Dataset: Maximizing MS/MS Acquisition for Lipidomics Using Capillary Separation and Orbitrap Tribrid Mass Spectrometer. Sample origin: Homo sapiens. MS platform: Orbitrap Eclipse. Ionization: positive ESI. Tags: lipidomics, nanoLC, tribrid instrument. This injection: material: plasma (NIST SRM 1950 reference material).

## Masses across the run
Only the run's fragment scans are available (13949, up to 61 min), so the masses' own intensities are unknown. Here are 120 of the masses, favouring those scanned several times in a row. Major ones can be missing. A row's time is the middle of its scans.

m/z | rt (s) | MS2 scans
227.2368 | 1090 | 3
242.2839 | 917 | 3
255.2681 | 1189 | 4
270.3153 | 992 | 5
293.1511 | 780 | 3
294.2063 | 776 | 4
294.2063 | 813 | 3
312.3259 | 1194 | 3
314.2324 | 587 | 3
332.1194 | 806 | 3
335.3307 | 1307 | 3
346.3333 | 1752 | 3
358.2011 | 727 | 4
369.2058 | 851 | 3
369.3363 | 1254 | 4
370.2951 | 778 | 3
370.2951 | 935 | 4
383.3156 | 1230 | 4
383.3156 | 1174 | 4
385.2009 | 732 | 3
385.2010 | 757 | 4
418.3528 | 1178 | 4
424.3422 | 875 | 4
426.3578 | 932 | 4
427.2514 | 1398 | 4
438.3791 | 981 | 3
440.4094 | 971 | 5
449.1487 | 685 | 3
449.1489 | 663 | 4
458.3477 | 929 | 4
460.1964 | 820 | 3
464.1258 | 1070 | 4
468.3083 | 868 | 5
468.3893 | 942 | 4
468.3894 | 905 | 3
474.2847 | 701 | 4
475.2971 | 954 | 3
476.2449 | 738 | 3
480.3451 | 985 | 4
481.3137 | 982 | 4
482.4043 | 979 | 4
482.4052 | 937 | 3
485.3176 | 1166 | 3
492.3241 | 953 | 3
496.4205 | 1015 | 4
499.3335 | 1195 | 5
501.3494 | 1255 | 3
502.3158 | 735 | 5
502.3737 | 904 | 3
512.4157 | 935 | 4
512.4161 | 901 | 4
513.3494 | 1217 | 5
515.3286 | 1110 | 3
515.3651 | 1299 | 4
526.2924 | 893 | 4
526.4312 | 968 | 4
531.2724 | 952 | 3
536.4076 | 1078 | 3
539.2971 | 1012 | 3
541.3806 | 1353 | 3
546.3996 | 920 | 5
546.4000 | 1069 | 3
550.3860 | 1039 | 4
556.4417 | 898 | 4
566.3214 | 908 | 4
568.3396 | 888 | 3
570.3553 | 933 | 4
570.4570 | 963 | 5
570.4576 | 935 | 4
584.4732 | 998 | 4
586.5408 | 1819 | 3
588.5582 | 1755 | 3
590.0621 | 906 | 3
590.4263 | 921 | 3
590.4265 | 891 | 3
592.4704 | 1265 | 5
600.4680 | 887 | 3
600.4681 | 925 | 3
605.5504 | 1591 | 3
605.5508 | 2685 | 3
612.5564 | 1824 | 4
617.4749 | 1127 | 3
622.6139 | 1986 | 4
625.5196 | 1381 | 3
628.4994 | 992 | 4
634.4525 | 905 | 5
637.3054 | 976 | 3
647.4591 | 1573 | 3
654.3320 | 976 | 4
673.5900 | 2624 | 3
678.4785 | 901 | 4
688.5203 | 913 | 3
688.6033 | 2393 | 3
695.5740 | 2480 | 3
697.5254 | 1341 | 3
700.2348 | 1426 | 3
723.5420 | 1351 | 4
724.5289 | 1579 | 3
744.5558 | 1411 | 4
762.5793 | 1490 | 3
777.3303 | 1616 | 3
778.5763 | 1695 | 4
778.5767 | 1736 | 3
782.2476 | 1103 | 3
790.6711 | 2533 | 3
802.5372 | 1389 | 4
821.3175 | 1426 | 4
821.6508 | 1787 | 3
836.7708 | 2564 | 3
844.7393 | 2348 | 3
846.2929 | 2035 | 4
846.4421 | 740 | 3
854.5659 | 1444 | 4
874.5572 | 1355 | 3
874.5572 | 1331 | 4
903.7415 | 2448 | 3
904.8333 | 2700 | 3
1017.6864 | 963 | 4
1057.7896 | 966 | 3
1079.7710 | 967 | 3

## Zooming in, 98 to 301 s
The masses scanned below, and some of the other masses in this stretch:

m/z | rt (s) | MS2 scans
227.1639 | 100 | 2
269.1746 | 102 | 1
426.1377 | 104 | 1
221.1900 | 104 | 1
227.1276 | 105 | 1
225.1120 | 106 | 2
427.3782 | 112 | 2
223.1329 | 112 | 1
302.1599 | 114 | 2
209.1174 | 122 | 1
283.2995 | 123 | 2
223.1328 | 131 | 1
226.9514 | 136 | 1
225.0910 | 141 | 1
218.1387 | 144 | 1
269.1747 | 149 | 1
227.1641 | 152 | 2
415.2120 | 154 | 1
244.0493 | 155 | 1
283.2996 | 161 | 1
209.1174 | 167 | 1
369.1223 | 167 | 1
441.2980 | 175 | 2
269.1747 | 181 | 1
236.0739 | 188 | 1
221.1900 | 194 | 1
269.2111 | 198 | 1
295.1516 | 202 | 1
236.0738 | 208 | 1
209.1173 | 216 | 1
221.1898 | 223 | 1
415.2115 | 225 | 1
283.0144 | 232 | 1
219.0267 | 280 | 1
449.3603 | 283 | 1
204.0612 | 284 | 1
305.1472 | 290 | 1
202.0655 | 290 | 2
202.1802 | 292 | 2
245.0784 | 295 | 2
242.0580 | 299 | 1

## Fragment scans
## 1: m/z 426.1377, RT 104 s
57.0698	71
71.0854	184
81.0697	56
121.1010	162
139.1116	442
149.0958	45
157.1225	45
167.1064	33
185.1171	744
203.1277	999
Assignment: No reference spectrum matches. Candidate ion formulas, none certain: C23H24NO5S+, score 0.41; C17H25NNaO10+, score 0.08. Low-mass fragments fit 139.1116 C9H15O+, 121.1010 C9H13+, 81.0697 C6H9+, 71.0854 C5H11+, 57.0698 C4H9+.

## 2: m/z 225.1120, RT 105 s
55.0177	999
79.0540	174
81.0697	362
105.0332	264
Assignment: Composition C12H17O4+; not identified further. Confidence 0.99.
Assigned peaks: m/z 55.0177 C3H3O+; m/z 79.0540 C6H7+; m/z 81.0697 C6H9+; m/z 105.0332 C7H5O+

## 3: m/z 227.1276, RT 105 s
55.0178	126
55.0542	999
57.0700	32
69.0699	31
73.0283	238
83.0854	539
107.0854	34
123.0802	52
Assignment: Ion C12H19O4+, likely [M+H]+ of C12H18O4; structure open. Confidence 0.99.
Candidates for C12H18O4 [M+H]+, with the chance of each: 1,6-Bis(acryloyloxy)hexane, C=CC(=O)OCCCCCCOC(=O)C=C (0.49); (3-methyl-5-prop-2-enoyloxypentyl) prop-2-enoate, C=CC(=O)OCCC(C)CCOC(=O)C=C (0.07); 2-prop-2-enoyloxyhexyl prop-2-enoate, C=CC(=O)OCC(CCCC)OC(=O)C=C (0.04); 5-prop-2-enoyloxyhexyl prop-2-enoate, C=CC(=O)OCCCCC(C)OC(=O)C=C (0.04); none of these (0.36)
Assigned peaks: m/z 55.0178 C3H3O+; m/z 55.0542 C4H7+; m/z 73.0283 C3H5O2+; m/z 83.0854 C6H11+; m/z 123.0802 C8H11O+

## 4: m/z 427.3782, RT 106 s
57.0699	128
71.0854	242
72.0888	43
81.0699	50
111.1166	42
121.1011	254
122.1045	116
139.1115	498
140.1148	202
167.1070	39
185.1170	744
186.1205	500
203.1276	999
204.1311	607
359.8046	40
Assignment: Ion C26H51O4+, likely [M+H]+ of C26H50O4; structure open. Confidence 0.99. Likely class: Fatty Acyls.
Candidates for C26H50O4 [M+H]+, with the chance of each: bis (2ethylhexyl) sebacate, CCCCC(CC)COC(=O)CCCCCCCCC(=O)OCC(CC)CCCC (0.10); Dioctyl sebacate, CCCCCCCCOC(=O)CCCCCCCCC(=O)OCCCCCCCC (0.10); bis(6-methylheptyl) decanedioate, CC(C)CCCCCOC(=O)CCCCCCCCC(=O)OCCCCCC(C)C (0.03); none of these (0.77)
Assigned peaks: m/z 57.0699 C4H9+; m/z 71.0854 C5H11+; m/z 81.0699 C6H9+; m/z 111.1166 C8H15+; m/z 121.1011 C9H13+; m/z 139.1115 C9H15O+; m/z 185.1170 C10H17O3+; m/z 203.1276 C10H19O4+

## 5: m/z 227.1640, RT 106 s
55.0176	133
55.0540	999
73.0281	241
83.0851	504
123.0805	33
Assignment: Composition C13H23O3+; not identified further. Confidence 0.99.
Assigned peaks: m/z 55.0176 C3H3O+; m/z 55.0540 C4H7+; m/z 73.0281 C3H5O2+; m/z 83.0851 C6H11+

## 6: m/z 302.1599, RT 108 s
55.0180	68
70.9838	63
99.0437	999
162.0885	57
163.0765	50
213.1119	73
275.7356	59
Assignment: Ion C14H24NO6+, likely [M+NH4]+ of C14H20O6; structure open. Confidence 0.95.
Assigned peaks: m/z 55.0180 C3H3O+; m/z 99.0437 C5H7O2+; m/z 213.1119 C11H17O4+

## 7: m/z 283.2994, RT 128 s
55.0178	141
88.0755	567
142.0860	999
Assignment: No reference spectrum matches. No confident formula. Low-mass fragments fit 55.0178 C3H3O+.

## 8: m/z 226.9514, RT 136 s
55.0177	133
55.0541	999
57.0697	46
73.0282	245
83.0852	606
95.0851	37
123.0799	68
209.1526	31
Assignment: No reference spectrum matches. No confident formula.

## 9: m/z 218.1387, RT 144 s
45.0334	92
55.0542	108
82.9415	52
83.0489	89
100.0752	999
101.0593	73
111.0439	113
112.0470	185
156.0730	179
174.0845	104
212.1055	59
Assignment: Composition C10H20NO4+; not identified further. Confidence 1.00.
Assigned peaks: m/z 45.0334 C2H5O+; m/z 55.0542 C4H7+; m/z 83.0489 C5H7O+; m/z 100.0752 C5H10NO+; m/z 101.0593 C5H9O2+; m/z 111.0439 C6H7O2+

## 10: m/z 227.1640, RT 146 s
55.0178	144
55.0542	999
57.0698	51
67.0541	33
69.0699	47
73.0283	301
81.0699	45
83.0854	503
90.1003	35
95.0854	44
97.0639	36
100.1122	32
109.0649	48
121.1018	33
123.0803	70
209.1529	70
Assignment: Composition C13H23O3+; not identified further. Confidence 0.99.
Assigned peaks: m/z 55.0178 C3H3O+; m/z 55.0542 C4H7+; m/z 57.0698 C4H9+; m/z 69.0699 C5H9+; m/z 73.0283 C3H5O2+; m/z 81.0699 C6H9+; m/z 83.0854 C6H11+; m/z 95.0854 C7H11+; m/z 109.0649 C7H9O+; m/z 123.0803 C8H11O+; m/z 209.1529 C13H21O2+

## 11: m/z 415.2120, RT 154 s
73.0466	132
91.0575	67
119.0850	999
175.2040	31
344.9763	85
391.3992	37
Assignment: Best ion formula, uncertain: C24H31O6+. Confidence 0.82.
Candidates, with the chance of each: Schizandrin, COc1cc2c(c(OC)c1OC)-c1c(cc(OC)c(OC)c1OC)CC(C)(O)C(C)C2 as [M+H-H2O]+ (0.47); Dimethyldibenzylidene sorbitol, Cc1ccc(C2OC3COC(c4ccc(C)c(C)c4)OC3C(C(O)CO)O2)cc1C as [M+H]+ (0.03); CCc1ccc(C2OC3COC(c4ccc(CC)cc4)OC3C(C(O)CO)O2)cc1 as [M+H]+ (0.03); none of these (0.47)
Assigned peaks: m/z 119.0850 C9H11+

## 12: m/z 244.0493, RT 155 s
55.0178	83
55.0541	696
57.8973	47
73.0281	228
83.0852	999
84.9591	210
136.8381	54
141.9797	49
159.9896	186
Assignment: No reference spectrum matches. Candidate ion formulas, none certain: C6H14NO7S+, score 0.14. Low-mass fragments fit 83.0852 C6H11+, 73.0281 C3H5O2+, 55.0541 C4H7+, 55.0178 C3H3O+.

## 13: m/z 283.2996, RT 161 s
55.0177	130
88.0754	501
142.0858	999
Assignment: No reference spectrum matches. No confident formula. Low-mass fragments fit 55.0177 C3H3O+.

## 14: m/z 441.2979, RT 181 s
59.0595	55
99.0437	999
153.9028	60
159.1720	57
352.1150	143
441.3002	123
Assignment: [M+Na]+ of C26H42O4: Maxacalcitol, C=C1C(=CC=C2CCCC3(C)C2CCC3C(C)OCCC(C)(C)O)CC(O)CC1O. Confidence 0.93.
Candidates for C26H42O4 [M+Na]+, with the chance of each: Maxacalcitol, C=C1C(=CC=C2CCCC3(C)C2CCC3C(C)OCCC(C)(C)O)CC(O)CC1O (0.93); none of these (0.07)
Assigned peaks: m/z 99.0437 C5H7O2+; m/z 441.3002 precursor

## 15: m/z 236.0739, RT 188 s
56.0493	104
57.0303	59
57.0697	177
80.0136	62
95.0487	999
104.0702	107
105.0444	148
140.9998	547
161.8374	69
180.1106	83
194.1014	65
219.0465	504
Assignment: [M+NH4]+ of C12H10O2S: Diphenylsulfone, O=S(=O)(c1ccccc1)c1ccccc1, or an isomer much like it. Confidence 0.94. Likely class: Benzene and substituted derivatives.
Candidates for C12H10O2S [M+NH4]+, with the chance of each: Diphenylsulfone, O=S(=O)(c1ccccc1)c1ccccc1 (0.47); none of these (0.53)
Assigned peaks: m/z 57.0697 C4H9+; m/z 95.0487 C6H7O+; m/z 140.9998 C6H5O2S+; m/z 219.0465 C12H11O2S+

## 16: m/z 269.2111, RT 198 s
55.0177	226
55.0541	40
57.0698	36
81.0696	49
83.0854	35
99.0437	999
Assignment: Composition C16H29O3+; not identified further. Confidence 0.99.
Assigned peaks: m/z 55.0177 C3H3O+; m/z 55.0541 C4H7+; m/z 81.0696 C6H9+; m/z 99.0437 C5H7O2+

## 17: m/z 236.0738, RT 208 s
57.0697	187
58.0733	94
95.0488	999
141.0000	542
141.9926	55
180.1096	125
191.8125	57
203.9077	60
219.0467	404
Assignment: Composition C12H14NO2S+; not identified further. Confidence 1.00. Likely class: Benzene and substituted derivatives.
Assigned peaks: m/z 57.0697 C4H9+; m/z 95.0488 C6H7O+; m/z 141.0000 C6H5O2S+; m/z 219.0467 C12H11O2S+

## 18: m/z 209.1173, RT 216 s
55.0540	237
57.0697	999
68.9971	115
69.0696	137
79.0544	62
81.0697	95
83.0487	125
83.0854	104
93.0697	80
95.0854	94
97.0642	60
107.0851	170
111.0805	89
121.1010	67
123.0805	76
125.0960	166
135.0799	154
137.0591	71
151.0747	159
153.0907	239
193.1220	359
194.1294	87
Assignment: Ion C12H17O3+, likely [M+H]+ of C12H16O3; structure open. Confidence 0.76.
Assigned peaks: m/z 55.0540 C4H7+; m/z 57.0697 C4H9+; m/z 68.9971 C3HO2+; m/z 69.0696 C5H9+; m/z 79.0544 C6H7+; m/z 81.0697 C6H9+; m/z 83.0487 C5H7O+; m/z 83.0854 C6H11+; m/z 93.0697 C7H9+; m/z 95.0854 C7H11+; m/z 97.0642 C6H9O+; m/z 107.0851 C8H11+; m/z 111.0805 C7H11O+; m/z 121.1010 C9H13+; m/z 123.0805 C8H11O+; m/z 125.0960 C8H13O+; m/z 135.0799 C9H11O+; m/z 137.0591 C8H9O2+; m/z 151.0747 C9H11O2+; m/z 153.0907 C9H13O2+

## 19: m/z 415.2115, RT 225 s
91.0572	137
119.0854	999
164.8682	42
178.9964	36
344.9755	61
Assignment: Composition C24H31O6+; not identified further. Confidence 0.93.
Assigned peaks: m/z 119.0854 C9H11+

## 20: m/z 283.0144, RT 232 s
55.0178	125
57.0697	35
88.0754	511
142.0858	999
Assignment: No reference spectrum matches. No confident formula. Low-mass fragments fit 55.0178 C3H3O+.

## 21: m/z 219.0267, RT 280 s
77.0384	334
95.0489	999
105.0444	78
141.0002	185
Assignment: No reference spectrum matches. No confident formula. Low-mass fragments fit 95.0489 C6H7O+, 77.0384 C6H5+.

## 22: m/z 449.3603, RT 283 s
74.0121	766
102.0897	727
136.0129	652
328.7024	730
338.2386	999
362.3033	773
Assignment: Composition C26H50NaO4+; not identified further. Another ion of the same compound would help confirm this. Some main peaks are unassigned, so the spectrum may be mixed.

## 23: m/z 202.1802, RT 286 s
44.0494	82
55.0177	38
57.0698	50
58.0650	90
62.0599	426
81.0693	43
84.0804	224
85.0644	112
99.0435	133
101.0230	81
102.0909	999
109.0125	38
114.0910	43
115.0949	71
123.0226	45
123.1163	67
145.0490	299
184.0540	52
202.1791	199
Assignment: Formula C11H23NO2, ion [M+H]+. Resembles 4-Hydroxy-1-(2-hydroxyethyl)-2,2,6,6-tetramethylpiperidine (CC1(C)CC(O)CC(C)(C)N1CCO) but not peak for peak; possibly an isomer.
Assigned peaks: m/z 44.0494 C2H6N+; m/z 57.0698 C4H9+; m/z 58.0650 C3H8N+; m/z 62.0599 C2H8NO+; m/z 81.0693 C6H9+; m/z 84.0804 C5H10N+; m/z 85.0644 C5H9O+; m/z 102.0909 C5H12NO+; m/z 123.1163 C9H15+; m/z 202.1791 precursor

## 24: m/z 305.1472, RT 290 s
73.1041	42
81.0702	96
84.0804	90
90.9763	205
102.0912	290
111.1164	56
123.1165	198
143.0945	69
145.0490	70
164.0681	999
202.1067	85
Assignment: Composition C14H22N2NaO4+; not identified further. Confidence 0.98.
Assigned peaks: m/z 81.0702 C6H9+; m/z 84.0804 C5H10N+; m/z 102.0912 C5H12NO+; m/z 111.1164 C8H15+; m/z 123.1165 C9H15+; m/z 145.0490 C6H9O4+; m/z 164.0681 C7H11NNaO2+; m/z 202.1067 C9H16NO4+

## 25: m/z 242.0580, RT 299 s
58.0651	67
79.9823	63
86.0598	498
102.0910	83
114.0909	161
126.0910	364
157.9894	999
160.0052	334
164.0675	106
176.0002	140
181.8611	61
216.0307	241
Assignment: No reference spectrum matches. No confident formula. Low-mass fragments fit 126.0910 C7H12NO+, 114.0909 C6H12NO+, 86.0598 C4H8NO+, 58.0651 C3H8N+.

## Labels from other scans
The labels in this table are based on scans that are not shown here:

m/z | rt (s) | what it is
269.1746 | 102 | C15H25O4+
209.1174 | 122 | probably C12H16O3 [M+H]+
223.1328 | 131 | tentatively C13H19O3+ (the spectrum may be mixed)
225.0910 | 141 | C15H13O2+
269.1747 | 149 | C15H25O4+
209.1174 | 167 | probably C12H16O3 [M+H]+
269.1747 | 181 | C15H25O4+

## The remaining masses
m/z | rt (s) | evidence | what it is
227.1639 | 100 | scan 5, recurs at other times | C13H23O3+ (perhaps background, or a peak's tail)
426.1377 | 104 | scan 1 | unknown
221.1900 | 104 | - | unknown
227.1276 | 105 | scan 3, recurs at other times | probably C12H18O4 [M+H]+ (perhaps background, or a peak's tail)
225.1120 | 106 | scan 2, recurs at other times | C12H17O4+ (perhaps background, or a peak's tail)
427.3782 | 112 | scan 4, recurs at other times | probably C26H50O4 [M+H]+ (perhaps background, or a peak's tail)
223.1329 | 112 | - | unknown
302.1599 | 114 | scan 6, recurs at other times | probably C14H20O6 [M+NH4]+ (perhaps background, or a peak's tail)
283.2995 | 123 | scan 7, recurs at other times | unknown (perhaps background, or a peak's tail)
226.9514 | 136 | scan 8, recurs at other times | unknown (perhaps background, or a peak's tail)
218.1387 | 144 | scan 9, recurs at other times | C10H20NO4+ (perhaps background, or a peak's tail)
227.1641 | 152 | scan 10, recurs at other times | C13H23O3+ (perhaps background, or a peak's tail)
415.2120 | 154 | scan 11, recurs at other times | tentatively C24H31O6+ (perhaps background, or a peak's tail)
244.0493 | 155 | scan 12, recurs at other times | unknown (perhaps background, or a peak's tail)
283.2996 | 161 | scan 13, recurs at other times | unknown (perhaps background, or a peak's tail)
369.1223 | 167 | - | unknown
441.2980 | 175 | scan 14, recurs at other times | Maxacalcitol, C26H42O4 [M+Na]+ (perhaps background, or a peak's tail)
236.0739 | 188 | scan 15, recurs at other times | Diphenylsulfone or an isomer, C12H10O2S [M+NH4]+, usually a lab contaminant (perhaps background, or a peak's tail)
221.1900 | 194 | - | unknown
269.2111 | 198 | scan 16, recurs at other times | C16H29O3+ (perhaps background, or a peak's tail)
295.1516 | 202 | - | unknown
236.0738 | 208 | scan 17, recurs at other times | C12H14NO2S+ (perhaps background, or a peak's tail)
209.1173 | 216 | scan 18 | probably C12H16O3 [M+H]+
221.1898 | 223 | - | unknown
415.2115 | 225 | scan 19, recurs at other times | C24H31O6+ (perhaps background, or a peak's tail)
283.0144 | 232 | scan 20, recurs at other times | unknown (perhaps background, or a peak's tail)
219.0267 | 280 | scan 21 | unknown
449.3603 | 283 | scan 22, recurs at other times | probably C26H50NaO4+ (the spectrum may be mixed) (perhaps background, or a peak's tail)
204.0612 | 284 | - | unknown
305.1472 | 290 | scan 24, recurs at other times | C14H22N2NaO4+ (perhaps background, or a peak's tail)
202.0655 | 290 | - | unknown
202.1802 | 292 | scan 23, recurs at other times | tentatively 4-Hydroxy-1-(2-hydroxyethyl)-2,2,6,6-tetramethylpiperidine or an isomer, C11H23NO2 [M+H]+, usually a lab contaminant (perhaps background, or a peak's tail)
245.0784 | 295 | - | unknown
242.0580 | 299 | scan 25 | unknown